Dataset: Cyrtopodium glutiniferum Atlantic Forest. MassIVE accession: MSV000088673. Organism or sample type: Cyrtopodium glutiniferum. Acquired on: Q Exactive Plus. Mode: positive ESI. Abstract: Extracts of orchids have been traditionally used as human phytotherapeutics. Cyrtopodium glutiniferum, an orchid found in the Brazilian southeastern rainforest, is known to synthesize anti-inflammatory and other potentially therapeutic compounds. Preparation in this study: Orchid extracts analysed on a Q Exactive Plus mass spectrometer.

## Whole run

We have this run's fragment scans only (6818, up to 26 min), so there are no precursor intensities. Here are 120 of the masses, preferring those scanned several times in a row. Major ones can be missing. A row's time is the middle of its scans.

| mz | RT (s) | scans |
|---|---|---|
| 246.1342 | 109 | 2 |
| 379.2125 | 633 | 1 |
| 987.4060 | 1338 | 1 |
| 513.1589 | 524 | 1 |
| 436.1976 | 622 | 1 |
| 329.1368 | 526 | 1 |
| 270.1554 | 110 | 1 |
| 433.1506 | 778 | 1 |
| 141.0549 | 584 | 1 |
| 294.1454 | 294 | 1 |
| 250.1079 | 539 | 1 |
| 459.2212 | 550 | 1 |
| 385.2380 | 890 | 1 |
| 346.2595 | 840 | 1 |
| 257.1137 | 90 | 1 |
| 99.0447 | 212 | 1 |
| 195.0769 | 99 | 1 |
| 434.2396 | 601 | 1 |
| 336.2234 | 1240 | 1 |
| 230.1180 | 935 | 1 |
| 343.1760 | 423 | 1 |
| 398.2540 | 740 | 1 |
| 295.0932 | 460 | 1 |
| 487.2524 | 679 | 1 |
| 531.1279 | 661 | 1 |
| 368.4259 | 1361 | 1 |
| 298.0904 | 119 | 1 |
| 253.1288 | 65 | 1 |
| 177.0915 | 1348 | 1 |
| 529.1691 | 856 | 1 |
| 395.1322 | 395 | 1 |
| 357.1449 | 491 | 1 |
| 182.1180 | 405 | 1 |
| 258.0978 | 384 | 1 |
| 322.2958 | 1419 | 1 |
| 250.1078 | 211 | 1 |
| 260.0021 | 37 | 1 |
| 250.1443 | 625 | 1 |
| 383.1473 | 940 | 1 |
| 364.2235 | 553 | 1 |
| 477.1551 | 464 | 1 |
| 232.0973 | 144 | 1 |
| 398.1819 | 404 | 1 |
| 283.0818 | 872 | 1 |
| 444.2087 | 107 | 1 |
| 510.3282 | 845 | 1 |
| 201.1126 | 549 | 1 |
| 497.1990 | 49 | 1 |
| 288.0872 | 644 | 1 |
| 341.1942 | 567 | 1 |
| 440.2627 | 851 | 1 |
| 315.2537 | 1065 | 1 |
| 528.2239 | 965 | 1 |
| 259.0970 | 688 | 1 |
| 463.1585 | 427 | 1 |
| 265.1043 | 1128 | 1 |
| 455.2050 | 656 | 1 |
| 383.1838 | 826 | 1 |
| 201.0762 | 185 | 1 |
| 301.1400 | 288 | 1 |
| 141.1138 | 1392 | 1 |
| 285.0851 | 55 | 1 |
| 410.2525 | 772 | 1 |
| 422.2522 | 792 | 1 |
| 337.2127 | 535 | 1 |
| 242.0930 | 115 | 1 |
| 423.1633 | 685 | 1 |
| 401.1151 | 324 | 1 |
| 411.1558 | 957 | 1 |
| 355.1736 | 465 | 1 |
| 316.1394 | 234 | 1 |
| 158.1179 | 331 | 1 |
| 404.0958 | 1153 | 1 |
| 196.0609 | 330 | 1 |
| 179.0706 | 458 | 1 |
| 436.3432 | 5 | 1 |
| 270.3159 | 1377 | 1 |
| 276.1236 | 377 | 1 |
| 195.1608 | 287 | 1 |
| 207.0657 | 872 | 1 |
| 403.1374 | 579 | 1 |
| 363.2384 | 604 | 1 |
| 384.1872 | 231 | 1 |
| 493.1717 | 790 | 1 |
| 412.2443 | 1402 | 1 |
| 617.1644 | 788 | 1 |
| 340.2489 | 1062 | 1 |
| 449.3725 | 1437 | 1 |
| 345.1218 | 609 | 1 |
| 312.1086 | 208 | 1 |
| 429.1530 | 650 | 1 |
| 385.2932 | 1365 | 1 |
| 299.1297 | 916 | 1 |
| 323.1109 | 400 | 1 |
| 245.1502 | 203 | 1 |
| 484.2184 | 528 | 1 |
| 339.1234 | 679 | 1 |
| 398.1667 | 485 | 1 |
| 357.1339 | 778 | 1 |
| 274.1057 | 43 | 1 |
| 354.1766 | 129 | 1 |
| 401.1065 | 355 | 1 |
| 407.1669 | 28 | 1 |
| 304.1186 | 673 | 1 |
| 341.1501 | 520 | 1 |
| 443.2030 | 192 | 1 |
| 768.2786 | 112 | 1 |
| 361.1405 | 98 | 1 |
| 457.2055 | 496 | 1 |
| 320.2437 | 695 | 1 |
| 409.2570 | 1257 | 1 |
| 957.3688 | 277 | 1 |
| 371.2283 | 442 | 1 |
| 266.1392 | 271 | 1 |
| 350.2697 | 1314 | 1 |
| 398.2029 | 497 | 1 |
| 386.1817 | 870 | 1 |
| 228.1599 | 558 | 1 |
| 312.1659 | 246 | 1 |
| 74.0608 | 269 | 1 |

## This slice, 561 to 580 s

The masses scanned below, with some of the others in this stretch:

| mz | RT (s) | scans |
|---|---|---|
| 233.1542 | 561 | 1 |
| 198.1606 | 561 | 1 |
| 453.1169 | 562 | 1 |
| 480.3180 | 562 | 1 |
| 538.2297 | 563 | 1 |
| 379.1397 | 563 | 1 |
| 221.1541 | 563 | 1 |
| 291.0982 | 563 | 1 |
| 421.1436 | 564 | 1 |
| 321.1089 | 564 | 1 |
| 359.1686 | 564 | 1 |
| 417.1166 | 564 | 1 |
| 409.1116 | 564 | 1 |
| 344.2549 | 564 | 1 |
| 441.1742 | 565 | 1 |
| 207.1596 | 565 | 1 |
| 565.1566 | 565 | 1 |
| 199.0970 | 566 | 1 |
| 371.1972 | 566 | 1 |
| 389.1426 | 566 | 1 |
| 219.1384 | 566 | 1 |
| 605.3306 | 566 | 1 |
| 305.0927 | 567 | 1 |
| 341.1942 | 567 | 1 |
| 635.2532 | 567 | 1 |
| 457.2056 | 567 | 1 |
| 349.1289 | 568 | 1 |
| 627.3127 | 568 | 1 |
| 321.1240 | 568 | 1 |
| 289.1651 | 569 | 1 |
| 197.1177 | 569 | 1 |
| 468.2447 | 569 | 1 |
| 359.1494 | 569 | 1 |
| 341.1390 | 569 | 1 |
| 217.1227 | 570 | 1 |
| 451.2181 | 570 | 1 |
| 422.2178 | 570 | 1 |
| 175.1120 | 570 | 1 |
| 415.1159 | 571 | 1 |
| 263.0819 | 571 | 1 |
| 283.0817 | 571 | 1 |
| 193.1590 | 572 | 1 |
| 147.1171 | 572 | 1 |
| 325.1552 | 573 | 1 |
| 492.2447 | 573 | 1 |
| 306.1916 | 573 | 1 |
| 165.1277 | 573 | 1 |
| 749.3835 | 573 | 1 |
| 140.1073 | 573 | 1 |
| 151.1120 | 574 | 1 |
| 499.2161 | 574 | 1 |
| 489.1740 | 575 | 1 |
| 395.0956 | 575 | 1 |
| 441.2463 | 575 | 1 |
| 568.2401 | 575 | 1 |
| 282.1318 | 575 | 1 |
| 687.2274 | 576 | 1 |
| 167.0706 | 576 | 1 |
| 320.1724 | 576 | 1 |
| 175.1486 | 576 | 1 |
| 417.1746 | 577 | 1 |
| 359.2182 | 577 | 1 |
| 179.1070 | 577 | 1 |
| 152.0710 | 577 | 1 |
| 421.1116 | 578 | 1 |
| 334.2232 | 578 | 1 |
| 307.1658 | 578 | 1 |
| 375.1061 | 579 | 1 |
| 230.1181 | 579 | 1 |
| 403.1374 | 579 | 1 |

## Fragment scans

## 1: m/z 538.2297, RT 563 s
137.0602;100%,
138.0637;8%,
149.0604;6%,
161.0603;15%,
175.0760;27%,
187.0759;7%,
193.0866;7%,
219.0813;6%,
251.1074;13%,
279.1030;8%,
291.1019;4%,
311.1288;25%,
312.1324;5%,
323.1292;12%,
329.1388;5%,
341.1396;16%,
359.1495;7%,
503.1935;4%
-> Level 2: Dehydrodiconiferyl alcohol 4-O-beta-D-glucopyranoside | C26H32O11 | [M+NH4]+ | COc1cc(C2Oc3c(OC)cc(C=CCO)cc3C2CO)ccc1OC1OC(CO)C(O)C(O)C1O Isomers are not excluded.
Assigned peaks:
  341.1396 = C20H21O5+
  311.1288 = C19H19O4+
  279.1030 = C18H15O3+
  251.1074 = C17H15O2+
  219.0813 = C16H11O+
  193.0866 = C11H13O3+
  187.0759 = C12H11O2+
  175.0760 = C11H11O2+
  161.0603 = C10H9O2+
  149.0604 = C9H9O2+
  137.0602 = C8H9O2+

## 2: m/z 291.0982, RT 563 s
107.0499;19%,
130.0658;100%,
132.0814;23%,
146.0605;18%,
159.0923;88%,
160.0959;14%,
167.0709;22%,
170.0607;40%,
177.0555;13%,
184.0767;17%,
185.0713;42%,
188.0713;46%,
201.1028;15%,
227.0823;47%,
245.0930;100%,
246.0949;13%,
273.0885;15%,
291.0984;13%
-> Tentatively Malonyltryptophan, O=C(O)CC(=O)NC(Cc1c[nH]c2ccccc12)C(=O)O (C14H14N2O5, [M+H]+). Class: Carboxylic acids and derivatives.
Assigned peaks:
  291.0984 = precursor
  273.0885 = C14H13N2O4+ (loss of H2O)
  245.0930 = C13H13N2O3+ (loss of CH2O2)
  227.0823 = C13H11N2O2+ (loss of CH2O2 + H2O)
  201.1028 = C12H13N2O+ (loss of C2H2O4)
  188.0713 = C11H10NO2+
  185.0713 = C11H9N2O+
  184.0767 = C12H10NO+
  177.0555 = C10H9O3+
  170.0607 = C11H8NO+
  167.0709 = C9H11O3+
  159.0923 = C10H11N2+
  146.0605 = C9H8NO+
  132.0814 = C9H10N+
  130.0658 = C9H8N+
  107.0499 = C7H7O+
Candidates for C14H14N2O5 [M+H]+, with the chance of each:
  57% Malonyltryptophan, O=C(O)CC(=O)NC(Cc1c[nH]c2ccccc12)C(=O)O
  43% other

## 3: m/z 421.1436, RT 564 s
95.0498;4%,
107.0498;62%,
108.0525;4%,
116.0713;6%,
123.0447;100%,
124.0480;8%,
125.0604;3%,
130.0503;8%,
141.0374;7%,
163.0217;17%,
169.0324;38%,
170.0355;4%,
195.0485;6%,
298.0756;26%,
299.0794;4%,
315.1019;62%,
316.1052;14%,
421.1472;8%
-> Likely formula C20H24N2O6S ([M+H]+, ion C20H25N2O6S+).
Assigned peaks:
  421.1472 = precursor
  315.1019 = C13H19N2O5S+
  298.0756 = C13H16NO5S+
  195.0485 = C10H11O2S+
  169.0324 = C8H9O2S+
  163.0217 = C9H7OS+
  141.0374 = C7H9OS+
  130.0503 = C5H8NO3+
  123.0447 = C7H7O2+
  116.0713 = C5H10NO2+
  107.0498 = C7H7O+

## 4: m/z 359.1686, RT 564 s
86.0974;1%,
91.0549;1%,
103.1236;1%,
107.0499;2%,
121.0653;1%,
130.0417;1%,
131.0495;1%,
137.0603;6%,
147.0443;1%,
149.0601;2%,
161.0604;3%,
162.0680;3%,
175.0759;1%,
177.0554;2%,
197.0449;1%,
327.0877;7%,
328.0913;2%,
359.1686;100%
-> Low-mass fragments fit 131.0495 C9H7O+, 121.0653 C8H9O+, 107.0499 C7H7O+, 103.1236 C5H15N2+, 91.0549 C7H7+, 86.0974 C5H12N+.

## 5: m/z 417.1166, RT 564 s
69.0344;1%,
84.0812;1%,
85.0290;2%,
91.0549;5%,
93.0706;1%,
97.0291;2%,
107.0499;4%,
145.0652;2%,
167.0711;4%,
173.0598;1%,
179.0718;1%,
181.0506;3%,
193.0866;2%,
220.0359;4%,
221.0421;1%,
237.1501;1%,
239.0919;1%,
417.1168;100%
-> Low-mass fragments fit 145.0652 C10H9O+, 107.0499 C7H7O+, 97.0291 C5H5O2+, 93.0706 C7H9+, 91.0549 C7H7+, 85.0290 C4H5O2+, 84.0812 C5H10N+.

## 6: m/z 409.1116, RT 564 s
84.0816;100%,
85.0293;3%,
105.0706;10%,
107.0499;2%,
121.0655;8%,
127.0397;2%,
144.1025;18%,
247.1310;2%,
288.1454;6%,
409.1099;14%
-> Low-mass fragments fit 144.1025 C7H14NO2+, 121.0655 C8H9O+, 105.0706 C8H9+, 84.0816 C5H10N+.

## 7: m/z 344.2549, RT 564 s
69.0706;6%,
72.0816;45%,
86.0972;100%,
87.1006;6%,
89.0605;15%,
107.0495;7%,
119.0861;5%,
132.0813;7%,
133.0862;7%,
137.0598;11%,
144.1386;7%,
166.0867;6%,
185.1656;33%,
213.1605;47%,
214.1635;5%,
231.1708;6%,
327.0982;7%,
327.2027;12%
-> Likely formula C17H33N3O4 ([M+H]+, ion C17H34N3O4+).
Assigned peaks:
  231.1708 = C11H23N2O3+
  213.1605 = C11H21N2O2+
  185.1656 = C10H21N2O+
  166.0867 = C9H12NO2+
  144.1386 = C8H18NO+
  137.0598 = C8H9O2+
  132.0813 = C9H10N+
  119.0861 = C9H11+
  107.0495 = C7H7O+
  86.0972 = C5H12N+
  72.0816 = C4H10N+
  69.0706 = C5H9+
Candidates for C17H33N3O4 [M+H]+, with the chance of each:
  6% Val-Ile-Ile, CCC(C)C(NC(=O)C(NC(=O)C(N)C(C)C)C(C)CC)C(=O)O
  4% Val-Ile-Leu, CCC(C)C(NC(=O)C(N)C(C)C)C(=O)NC(CC(C)C)C(=O)O
  3% Val-Leu-Ile, CCC(C)C(NC(=O)C(CC(C)C)NC(=O)C(N)C(C)C)C(=O)O
  87% other

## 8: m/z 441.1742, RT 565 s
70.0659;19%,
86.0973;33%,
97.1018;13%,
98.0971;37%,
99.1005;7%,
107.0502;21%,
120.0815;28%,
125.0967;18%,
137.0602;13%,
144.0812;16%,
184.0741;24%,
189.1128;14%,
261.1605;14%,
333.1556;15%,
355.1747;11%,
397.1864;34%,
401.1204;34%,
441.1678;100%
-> Mass differences fit CO2 to 397.1864, C3H2O3 to 355.1747. Low-mass fragments fit 144.0812 C10H10N+, 125.0967 C8H13O+, 120.0815 C8H10N+, 107.0502 C7H7O+, 98.0971 C6H12N+, 97.1018 C7H13+, 86.0973 C5H12N+, 70.0659 C4H8N+.

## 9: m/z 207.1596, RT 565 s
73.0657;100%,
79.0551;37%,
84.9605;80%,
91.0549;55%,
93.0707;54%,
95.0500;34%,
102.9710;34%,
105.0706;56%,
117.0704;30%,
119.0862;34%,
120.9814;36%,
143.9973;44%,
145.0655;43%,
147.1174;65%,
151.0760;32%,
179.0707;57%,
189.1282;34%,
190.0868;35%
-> Tentative composition C10H23O4+.

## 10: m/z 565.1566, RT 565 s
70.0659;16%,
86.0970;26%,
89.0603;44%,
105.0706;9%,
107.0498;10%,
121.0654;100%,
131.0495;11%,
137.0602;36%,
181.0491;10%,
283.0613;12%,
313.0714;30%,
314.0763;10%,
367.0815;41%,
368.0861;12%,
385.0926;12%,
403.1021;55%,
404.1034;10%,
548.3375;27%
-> Low-mass fragments fit 131.0495 C9H7O+, 121.0654 C8H9O+, 107.0498 C7H7O+, 105.0706 C8H9+, 89.0603 C4H9O2+, 86.0970 C5H12N+, 70.0659 C4H8N+.

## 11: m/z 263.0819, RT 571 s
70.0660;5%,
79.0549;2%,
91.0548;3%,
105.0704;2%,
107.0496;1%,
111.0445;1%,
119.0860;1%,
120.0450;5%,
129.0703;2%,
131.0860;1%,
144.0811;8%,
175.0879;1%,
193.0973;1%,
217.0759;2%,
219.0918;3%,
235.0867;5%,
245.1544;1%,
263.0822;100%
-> Tentative composition C16H11N2O2+.

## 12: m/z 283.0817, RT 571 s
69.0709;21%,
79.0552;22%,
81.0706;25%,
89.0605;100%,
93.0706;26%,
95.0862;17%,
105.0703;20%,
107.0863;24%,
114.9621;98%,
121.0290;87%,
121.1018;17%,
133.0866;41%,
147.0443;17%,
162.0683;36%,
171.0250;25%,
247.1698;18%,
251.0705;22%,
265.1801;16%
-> Mass differences fit C6H10O5 to 121.0290. Low-mass fragments fit 121.1018 C9H13+, 107.0863 C8H11+, 105.0703 C8H9+, 95.0862 C7H11+, 93.0706 C7H9+, 89.0605 C4H9O2+, 81.0706 C6H9+.

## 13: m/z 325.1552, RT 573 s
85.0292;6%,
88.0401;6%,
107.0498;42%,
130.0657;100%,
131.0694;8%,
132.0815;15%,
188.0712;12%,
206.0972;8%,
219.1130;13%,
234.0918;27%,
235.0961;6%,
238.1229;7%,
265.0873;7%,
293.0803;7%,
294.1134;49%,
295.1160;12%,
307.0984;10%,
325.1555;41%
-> Likely formula C19H20N2O3 ([M+H]+, ion C19H21N2O3+).
Assigned peaks:
  325.1555 = precursor
  294.1134 = C18H16NO3+ (loss of CH5N)
  265.0873 = C17H13O3+ (loss of C2H8N2)
  234.0918 = C16H12NO+ (loss of C3H9NO2)
  206.0972 = C15H12N+
  188.0712 = C11H10NO2+
  132.0815 = C9H10N+
  130.0657 = C9H8N+
  107.0498 = C7H7O+
  88.0401 = C3H6NO2+
  85.0292 = C4H5O2+

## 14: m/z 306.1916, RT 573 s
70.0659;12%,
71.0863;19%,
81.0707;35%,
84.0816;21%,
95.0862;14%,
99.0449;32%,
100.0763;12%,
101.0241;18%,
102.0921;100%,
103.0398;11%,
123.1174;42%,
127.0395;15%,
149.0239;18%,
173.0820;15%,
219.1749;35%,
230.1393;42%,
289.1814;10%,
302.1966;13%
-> Tentative composition C14H28NO6+.
Assigned peaks:
  230.1393 = C11H20NO4+ (loss of C3H8O2)
  173.0820 = C8H13O4+
  149.0239 = C8H5O3+
  127.0395 = C6H7O3+
  123.1174 = C9H15+
  103.0398 = C4H7O3+
  102.0921 = C5H12NO+
  101.0241 = C4H5O3+
  100.0763 = C5H10NO+
  99.0449 = C5H7O2+
  95.0862 = C7H11+
  84.0816 = C5H10N+
  81.0707 = C6H9+
  71.0863 = C5H11+
  70.0659 = C4H8N+

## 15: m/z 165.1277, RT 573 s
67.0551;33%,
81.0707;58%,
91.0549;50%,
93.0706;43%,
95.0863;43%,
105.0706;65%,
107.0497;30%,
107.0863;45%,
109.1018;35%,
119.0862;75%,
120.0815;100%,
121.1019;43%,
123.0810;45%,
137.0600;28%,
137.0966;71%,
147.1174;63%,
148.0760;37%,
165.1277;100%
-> Mass differences fit H2O to 147.1174, C2H4 to 137.0966, C3H6 to 123.0810, C2H6O to 119.0862. Low-mass fragments fit 147.1174 C11H15+, 137.0966 C9H13O+, 123.0810 C8H11O+, 121.1019 C9H13+, 120.0815 C8H10N+, 119.0862 C9H11+, 109.1018 C8H13+, 107.0863 C8H11+, 107.0497 C7H7O+, 105.0706 C8H9+, 95.0863 C7H11+, 93.0706 C7H9+, 91.0549 C7H7+, 81.0707 C6H9+.

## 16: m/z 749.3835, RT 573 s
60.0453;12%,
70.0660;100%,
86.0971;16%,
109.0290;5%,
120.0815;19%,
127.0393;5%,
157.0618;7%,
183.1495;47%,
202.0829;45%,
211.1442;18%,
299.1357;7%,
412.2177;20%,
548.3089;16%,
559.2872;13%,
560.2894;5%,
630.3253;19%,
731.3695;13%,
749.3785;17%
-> Low-mass fragments fit 157.0618 C6H9N2O3+, 127.0393 C6H7O3+, 120.0815 C8H10N+, 86.0971 C5H12N+.

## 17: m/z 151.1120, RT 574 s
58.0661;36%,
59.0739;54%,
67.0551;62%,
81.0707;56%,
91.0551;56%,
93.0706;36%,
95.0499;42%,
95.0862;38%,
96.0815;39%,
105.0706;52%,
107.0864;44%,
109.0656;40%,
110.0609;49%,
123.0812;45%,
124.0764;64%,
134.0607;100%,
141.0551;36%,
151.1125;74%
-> The ion is C10H15O+.
Assigned peaks:
  151.1125 = precursor
  123.0812 = C8H11O+ (loss of C2H4)
  109.0656 = C7H9O+ (loss of C3H6)
  107.0864 = C8H11+ (loss of C2H4O)
  105.0706 = C8H9+ (loss of C2H6O)
  95.0862 = C7H11+ (loss of C3H4O)
  95.0499 = C6H7O+ (loss of C4H8)
  93.0706 = C7H9+ (loss of C3H6O)
  91.0551 = C7H7+ (loss of C3H8O)
  81.0707 = C6H9+ (loss of C4H6O)
  67.0551 = C5H7+ (loss of C5H8O)

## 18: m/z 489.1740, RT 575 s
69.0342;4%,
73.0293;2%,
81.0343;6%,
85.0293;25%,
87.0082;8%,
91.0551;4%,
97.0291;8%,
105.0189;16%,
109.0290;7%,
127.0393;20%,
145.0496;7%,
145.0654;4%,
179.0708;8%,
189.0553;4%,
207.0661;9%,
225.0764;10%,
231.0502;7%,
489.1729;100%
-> Low-mass fragments fit 127.0393 C6H7O3+, 109.0290 C6H5O2+, 105.0189 C3H5O4+, 97.0291 C5H5O2+, 91.0551 C7H7+, 87.0082 C3H3O3+, 85.0293 C4H5O2+, 81.0343 C5H5O+, 69.0342 C4H5O+. Tentative formulas, best first: C23H30NaO10+ 0.33.

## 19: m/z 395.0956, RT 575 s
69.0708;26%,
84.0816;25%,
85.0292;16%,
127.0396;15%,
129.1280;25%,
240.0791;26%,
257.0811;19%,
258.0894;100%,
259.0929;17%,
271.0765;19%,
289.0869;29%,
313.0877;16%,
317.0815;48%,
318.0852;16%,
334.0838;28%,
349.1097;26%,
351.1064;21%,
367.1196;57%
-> Mass differences fit CO2 to 351.1064. Low-mass fragments fit 129.1280 C8H17O+, 127.0396 C6H7O3+, 85.0292 C4H5O2+, 84.0816 C5H10N+.

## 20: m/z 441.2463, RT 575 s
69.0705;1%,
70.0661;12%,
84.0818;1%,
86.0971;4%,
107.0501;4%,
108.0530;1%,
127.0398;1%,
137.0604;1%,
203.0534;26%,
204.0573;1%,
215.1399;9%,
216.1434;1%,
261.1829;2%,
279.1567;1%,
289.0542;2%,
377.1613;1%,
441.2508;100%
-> Low-mass fragments fit 107.0501 C7H7O+, 86.0971 C5H12N+.

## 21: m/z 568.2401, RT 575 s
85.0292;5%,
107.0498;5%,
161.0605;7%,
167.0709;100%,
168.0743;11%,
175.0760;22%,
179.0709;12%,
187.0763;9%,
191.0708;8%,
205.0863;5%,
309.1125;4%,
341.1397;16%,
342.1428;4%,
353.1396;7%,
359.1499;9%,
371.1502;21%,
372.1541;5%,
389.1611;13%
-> [M+NH4]+ of C27H34O12; a weak lead is Scorzonoside, COc1cc(C2Oc3c(OC)cc(C=CCO)cc3C2CO)cc(OC)c1OC1OC(CO)C(O)C(O)C1O or something close to it. Class: 2-arylbenzofuran flavonoids.
Assigned peaks:
  389.1611 = C21H25O7+
  371.1502 = C21H23O6+
  359.1499 = C20H23O6+
  341.1397 = C20H21O5+
  205.0863 = C12H13O3+
  191.0708 = C11H11O3+
  187.0763 = C12H11O2+
  179.0709 = C10H11O3+
  175.0760 = C11H11O2+
  167.0709 = C9H11O3+
  161.0605 = C10H9O2+
  107.0498 = C7H7O+
  85.0292 = C4H5O2+
Candidates for C27H34O12 [M+NH4]+, with the chance of each:
  13% Scorzonoside, COc1cc(C2Oc3c(OC)cc(C=CCO)cc3C2CO)cc(OC)c1OC1OC(CO)C(O)C(O)C1O
  4% COc1cc(C2Oc3c(OC)cc(C=CCO)cc3C2COC2OC(CO)C(O)C(O)C2O)cc(OC)c1O
  83% other

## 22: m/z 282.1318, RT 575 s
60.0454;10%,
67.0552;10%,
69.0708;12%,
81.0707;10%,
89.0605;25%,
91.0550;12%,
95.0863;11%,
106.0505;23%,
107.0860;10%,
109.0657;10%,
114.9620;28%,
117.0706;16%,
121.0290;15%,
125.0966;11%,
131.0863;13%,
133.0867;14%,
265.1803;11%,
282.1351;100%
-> Low-mass fragments fit 133.0867 C6H13O3+, 131.0863 C10H11+, 125.0966 C8H13O+, 117.0706 C9H9+, 109.0657 C7H9O+, 107.0860 C8H11+, 106.0505 C3H8NO3+, 95.0863 C7H11+, 91.0550 C7H7+, 89.0605 C4H9O2+, 81.0707 C6H9+.

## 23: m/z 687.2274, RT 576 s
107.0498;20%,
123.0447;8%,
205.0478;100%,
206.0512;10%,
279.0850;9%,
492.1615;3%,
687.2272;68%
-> Likely formula C32H40O15 ([M+Na]+, ion C32H40NaO15+).
Assigned peaks:
  687.2272 = precursor
  279.0850 = C12H16NaO6+
  205.0478 = C9H10NaO4+
  123.0447 = C7H7O2+
  107.0498 = C7H7O+

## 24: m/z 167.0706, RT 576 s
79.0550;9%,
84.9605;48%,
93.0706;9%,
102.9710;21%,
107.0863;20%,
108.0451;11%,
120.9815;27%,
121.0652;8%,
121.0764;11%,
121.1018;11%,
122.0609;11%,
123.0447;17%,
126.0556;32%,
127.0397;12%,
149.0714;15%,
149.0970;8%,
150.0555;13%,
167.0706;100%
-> Tentative composition C9H11O3+. Possibly formed in the source. Some main peaks are unassigned, so the spectrum may be mixed.

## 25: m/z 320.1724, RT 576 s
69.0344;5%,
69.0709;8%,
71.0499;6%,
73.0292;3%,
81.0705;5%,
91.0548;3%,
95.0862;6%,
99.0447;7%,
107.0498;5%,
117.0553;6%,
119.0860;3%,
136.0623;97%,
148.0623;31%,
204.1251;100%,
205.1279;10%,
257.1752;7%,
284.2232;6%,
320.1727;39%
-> Likely formula C15H21N5O3 ([M+H]+, ion C15H22N5O3+).
Assigned peaks:
  320.1727 = precursor
  204.1251 = C10H14N5+
  148.0623 = C6H6N5+
  136.0623 = C5H6N5+
  117.0553 = C5H9O3+
  107.0498 = C7H7O+
  99.0447 = C5H7O2+
  95.0862 = C7H11+
  81.0705 = C6H9+
  71.0499 = C4H7O+
  69.0709 = C5H9+
  69.0344 = C4H5O+

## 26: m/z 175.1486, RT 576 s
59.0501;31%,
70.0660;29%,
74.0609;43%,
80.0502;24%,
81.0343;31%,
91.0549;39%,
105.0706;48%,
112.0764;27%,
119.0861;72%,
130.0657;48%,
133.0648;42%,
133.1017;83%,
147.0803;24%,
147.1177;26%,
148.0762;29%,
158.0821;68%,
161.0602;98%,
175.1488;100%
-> Mass differences fit C2H4 to 147.1177, C3H6 to 133.1017, C4H8 to 119.0861. Low-mass fragments fit 147.1177 C11H15+, 133.1017 C10H13+, 119.0861 C9H11+, 105.0706 C8H9+, 91.0549 C7H7+.

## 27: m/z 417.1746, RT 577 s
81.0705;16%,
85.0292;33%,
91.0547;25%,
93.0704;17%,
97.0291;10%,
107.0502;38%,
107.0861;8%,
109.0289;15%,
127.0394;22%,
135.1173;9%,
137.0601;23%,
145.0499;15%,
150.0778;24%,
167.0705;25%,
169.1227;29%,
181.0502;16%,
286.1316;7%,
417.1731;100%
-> Low-mass fragments fit 169.1227 C10H17O2+, 150.0778 C6H8N5+, 135.1173 C10H15+, 127.0394 C6H7O3+, 109.0289 C6H5O2+, 107.0861 C8H11+, 97.0291 C5H5O2+, 93.0704 C7H9+, 91.0547 C7H7+, 85.0292 C4H5O2+, 81.0705 C6H9+.

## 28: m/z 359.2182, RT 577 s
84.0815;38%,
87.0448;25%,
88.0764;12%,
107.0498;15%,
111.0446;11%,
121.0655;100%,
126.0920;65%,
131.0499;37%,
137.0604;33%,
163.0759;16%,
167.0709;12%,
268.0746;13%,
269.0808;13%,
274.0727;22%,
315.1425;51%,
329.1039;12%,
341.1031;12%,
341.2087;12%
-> Tentative composition C17H31N2O6+. The call may need more than this one scan.
Assigned peaks:
  341.2087 = C17H29N2O5+ (loss of H2O)
  167.0709 = C9H11O3+
  163.0759 = C10H11O2+
  137.0604 = C8H9O2+
  131.0499 = C9H7O+
  126.0920 = C7H12NO+
  121.0655 = C8H9O+
  111.0446 = C6H7O2+
  107.0498 = C7H7O+
  88.0764 = C4H10NO+
  87.0448 = C4H7O2+
  84.0815 = C5H10N+

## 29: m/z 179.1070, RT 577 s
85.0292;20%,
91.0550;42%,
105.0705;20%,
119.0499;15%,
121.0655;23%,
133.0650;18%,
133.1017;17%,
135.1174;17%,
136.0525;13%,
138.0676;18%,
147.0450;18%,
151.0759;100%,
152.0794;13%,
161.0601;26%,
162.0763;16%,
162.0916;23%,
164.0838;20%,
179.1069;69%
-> Likely formula C11H14O2 ([M+H]+, ion C11H15O2+).
Assigned peaks:
  179.1069 = precursor
  164.0838 = C10H12O2+•
  151.0759 = C9H11O2+ (loss of C2H4)
  138.0676 = C8H10O2+•
  136.0525 = C8H8O2+•
  135.1174 = C10H15+ (loss of CO2)
  133.1017 = C10H13+ (loss of CH2O2)
  133.0650 = C9H9O+ (loss of C2H6O)
  121.0655 = C8H9O+ (loss of C3H6O)
  119.0499 = C8H7O+ (loss of C3H8O)
  105.0705 = C8H9+ (loss of C3H6O2)
  91.0550 = C7H7+ (loss of C4H8O2)
  85.0292 = C4H5O2+ (loss of C7H10)
Candidates for C11H14O2 [M+H]+, with the chance of each:
  23% Methyl isoeugenol, CC=Cc1ccc(OC)c(OC)c1
  77% other

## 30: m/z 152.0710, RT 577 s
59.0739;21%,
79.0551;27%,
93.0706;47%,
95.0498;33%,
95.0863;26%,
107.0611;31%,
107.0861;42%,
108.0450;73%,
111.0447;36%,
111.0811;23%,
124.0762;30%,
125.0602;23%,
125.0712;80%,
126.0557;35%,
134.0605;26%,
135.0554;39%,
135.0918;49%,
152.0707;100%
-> The ion is C8H10NO2+.
Assigned peaks:
  152.0707 = precursor
  134.0605 = C8H8NO+ (loss of H2O)
  126.0557 = C6H8NO2+ (loss of C2H2)
  125.0602 = C7H9O2+ (loss of HCN)
  124.0762 = C7H10NO+ (loss of CO)
  111.0447 = C6H7O2+ (loss of C2H3N)
  108.0450 = C6H6NO+ (loss of C2H4O)
  95.0498 = C6H7O+ (loss of C2H3NO)
  93.0706 = C7H9+ (loss of CHNO2)
  79.0551 = C6H7+ (loss of C2H3NO2)

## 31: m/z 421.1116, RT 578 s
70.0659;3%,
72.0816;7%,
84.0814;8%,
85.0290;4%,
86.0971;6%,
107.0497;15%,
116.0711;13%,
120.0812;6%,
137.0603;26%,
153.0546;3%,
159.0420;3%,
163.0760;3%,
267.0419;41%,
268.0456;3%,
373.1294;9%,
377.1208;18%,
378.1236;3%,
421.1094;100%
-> Low-mass fragments fit 137.0603 C8H9O2+, 120.0812 C8H10N+, 116.0711 C5H10NO2+, 107.0497 C7H7O+, 86.0971 C5H12N+, 85.0290 C4H5O2+, 84.0814 C5H10N+, 72.0816 C4H10N+, 70.0659 C4H8N+.

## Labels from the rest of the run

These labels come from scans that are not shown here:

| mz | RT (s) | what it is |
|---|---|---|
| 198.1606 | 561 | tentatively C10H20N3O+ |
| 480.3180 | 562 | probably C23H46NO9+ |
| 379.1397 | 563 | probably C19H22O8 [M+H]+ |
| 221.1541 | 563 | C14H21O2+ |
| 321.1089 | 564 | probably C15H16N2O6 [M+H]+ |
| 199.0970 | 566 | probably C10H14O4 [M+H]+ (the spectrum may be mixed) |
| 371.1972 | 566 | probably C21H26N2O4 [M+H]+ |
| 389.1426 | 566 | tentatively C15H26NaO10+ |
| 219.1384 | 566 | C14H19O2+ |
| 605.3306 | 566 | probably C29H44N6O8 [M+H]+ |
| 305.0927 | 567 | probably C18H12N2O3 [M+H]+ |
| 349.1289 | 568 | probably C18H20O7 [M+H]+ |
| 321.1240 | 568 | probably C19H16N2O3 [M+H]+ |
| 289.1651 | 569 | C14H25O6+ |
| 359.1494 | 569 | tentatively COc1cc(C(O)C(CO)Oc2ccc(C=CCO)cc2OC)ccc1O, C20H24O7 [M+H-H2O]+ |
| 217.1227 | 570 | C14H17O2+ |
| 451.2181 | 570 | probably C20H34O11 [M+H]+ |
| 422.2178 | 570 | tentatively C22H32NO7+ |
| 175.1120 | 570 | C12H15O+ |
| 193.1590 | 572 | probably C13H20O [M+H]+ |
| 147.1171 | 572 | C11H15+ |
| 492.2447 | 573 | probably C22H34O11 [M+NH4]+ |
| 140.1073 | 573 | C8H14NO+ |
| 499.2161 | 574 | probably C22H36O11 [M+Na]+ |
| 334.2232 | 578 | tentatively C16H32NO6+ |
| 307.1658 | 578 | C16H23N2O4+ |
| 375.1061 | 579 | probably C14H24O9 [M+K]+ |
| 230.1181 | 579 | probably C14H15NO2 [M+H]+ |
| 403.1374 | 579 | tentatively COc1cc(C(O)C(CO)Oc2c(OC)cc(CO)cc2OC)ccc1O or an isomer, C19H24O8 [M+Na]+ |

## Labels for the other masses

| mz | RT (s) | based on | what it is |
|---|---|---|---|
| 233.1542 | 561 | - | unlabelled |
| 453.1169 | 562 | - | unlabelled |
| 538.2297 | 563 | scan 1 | putatively Dehydrodiconiferyl alcohol 4-O-beta-D-glucopyranoside or an isomer, C26H32O11 [M+NH4]+ |
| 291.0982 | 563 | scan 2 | tentatively Malonyltryptophan, C14H14N2O5 [M+H]+ |
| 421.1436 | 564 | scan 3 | probably C20H24N2O6S [M+H]+ |
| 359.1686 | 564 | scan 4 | unlabelled |
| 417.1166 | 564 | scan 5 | unlabelled |
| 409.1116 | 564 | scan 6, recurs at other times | unlabelled (perhaps background, or a peak's tail) |
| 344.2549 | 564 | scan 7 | probably C17H33N3O4 [M+H]+ |
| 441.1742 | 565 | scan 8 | unlabelled |
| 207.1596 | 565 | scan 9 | tentatively C10H23O4+ |
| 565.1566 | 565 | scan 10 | unlabelled |
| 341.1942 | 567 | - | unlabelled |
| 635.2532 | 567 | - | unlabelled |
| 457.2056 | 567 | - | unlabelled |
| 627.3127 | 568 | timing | probably [M+Na]+ of the molecule that gives 605.3306 (C29H44N6O8) |
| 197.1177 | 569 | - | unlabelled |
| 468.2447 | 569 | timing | probably [M+NH4]+ of the molecule that gives 451.2181 (C20H34O11) |
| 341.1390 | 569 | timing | probably [M+H-2H2O]+ of the molecule that gives 359.1494 (tentatively COc1cc(C(O)C(CO)Oc2ccc(C=CCO)cc2OC)ccc1O) |
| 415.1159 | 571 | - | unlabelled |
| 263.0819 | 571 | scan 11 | tentatively C16H11N2O2+ |
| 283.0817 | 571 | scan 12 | unlabelled |
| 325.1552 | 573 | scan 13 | probably C19H20N2O3 [M+H]+ |
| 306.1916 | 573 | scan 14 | tentatively C14H28NO6+ |
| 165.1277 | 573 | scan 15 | unlabelled |
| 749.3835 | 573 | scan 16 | unlabelled |
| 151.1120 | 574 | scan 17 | C10H15O+ |
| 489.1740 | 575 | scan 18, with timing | probably [M+K]+ of the molecule that gives 451.2181 (C20H34O11) |
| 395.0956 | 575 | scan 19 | unlabelled |
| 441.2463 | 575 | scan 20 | unlabelled |
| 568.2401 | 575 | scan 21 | tentatively Scorzonoside or an isomer, C27H34O12 [M+NH4]+ |
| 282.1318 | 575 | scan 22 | unlabelled |
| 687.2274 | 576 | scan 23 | probably C32H40O15 [M+Na]+ |
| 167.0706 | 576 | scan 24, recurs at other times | tentatively C9H11O3+ (the spectrum may be mixed) (perhaps background, or a peak's tail) |
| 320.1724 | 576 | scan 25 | probably C15H21N5O3 [M+H]+ |
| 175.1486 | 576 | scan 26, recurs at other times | unlabelled (perhaps background, or a peak's tail) |
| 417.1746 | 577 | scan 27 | unlabelled |
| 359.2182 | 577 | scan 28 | tentatively C17H31N2O6+ |
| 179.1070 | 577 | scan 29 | probably C11H14O2 [M+H]+ |
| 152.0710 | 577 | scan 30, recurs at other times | C8H10NO2+ (perhaps background, or a peak's tail) |
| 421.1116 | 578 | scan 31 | unlabelled |

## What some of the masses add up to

- At 566 s, 2 masses probably come from one molecule, C29H44N6O8: 605.3306 [M+H]+ and 627.3127 [M+Na]+.
- At 569 s, 2 masses probably come from one molecule, tentatively COc1cc(C(O)C(CO)Oc2ccc(C=CCO)cc2OC)ccc1O (C20H24O7): 359.1494 [M+H-H2O]+ and 341.1390 [M+H-2H2O]+.
- At 570 s, 3 masses probably come from one molecule, C20H34O11: 451.2181 [M+H]+, 468.2447 [M+NH4]+ and 489.1740 [M+K]+.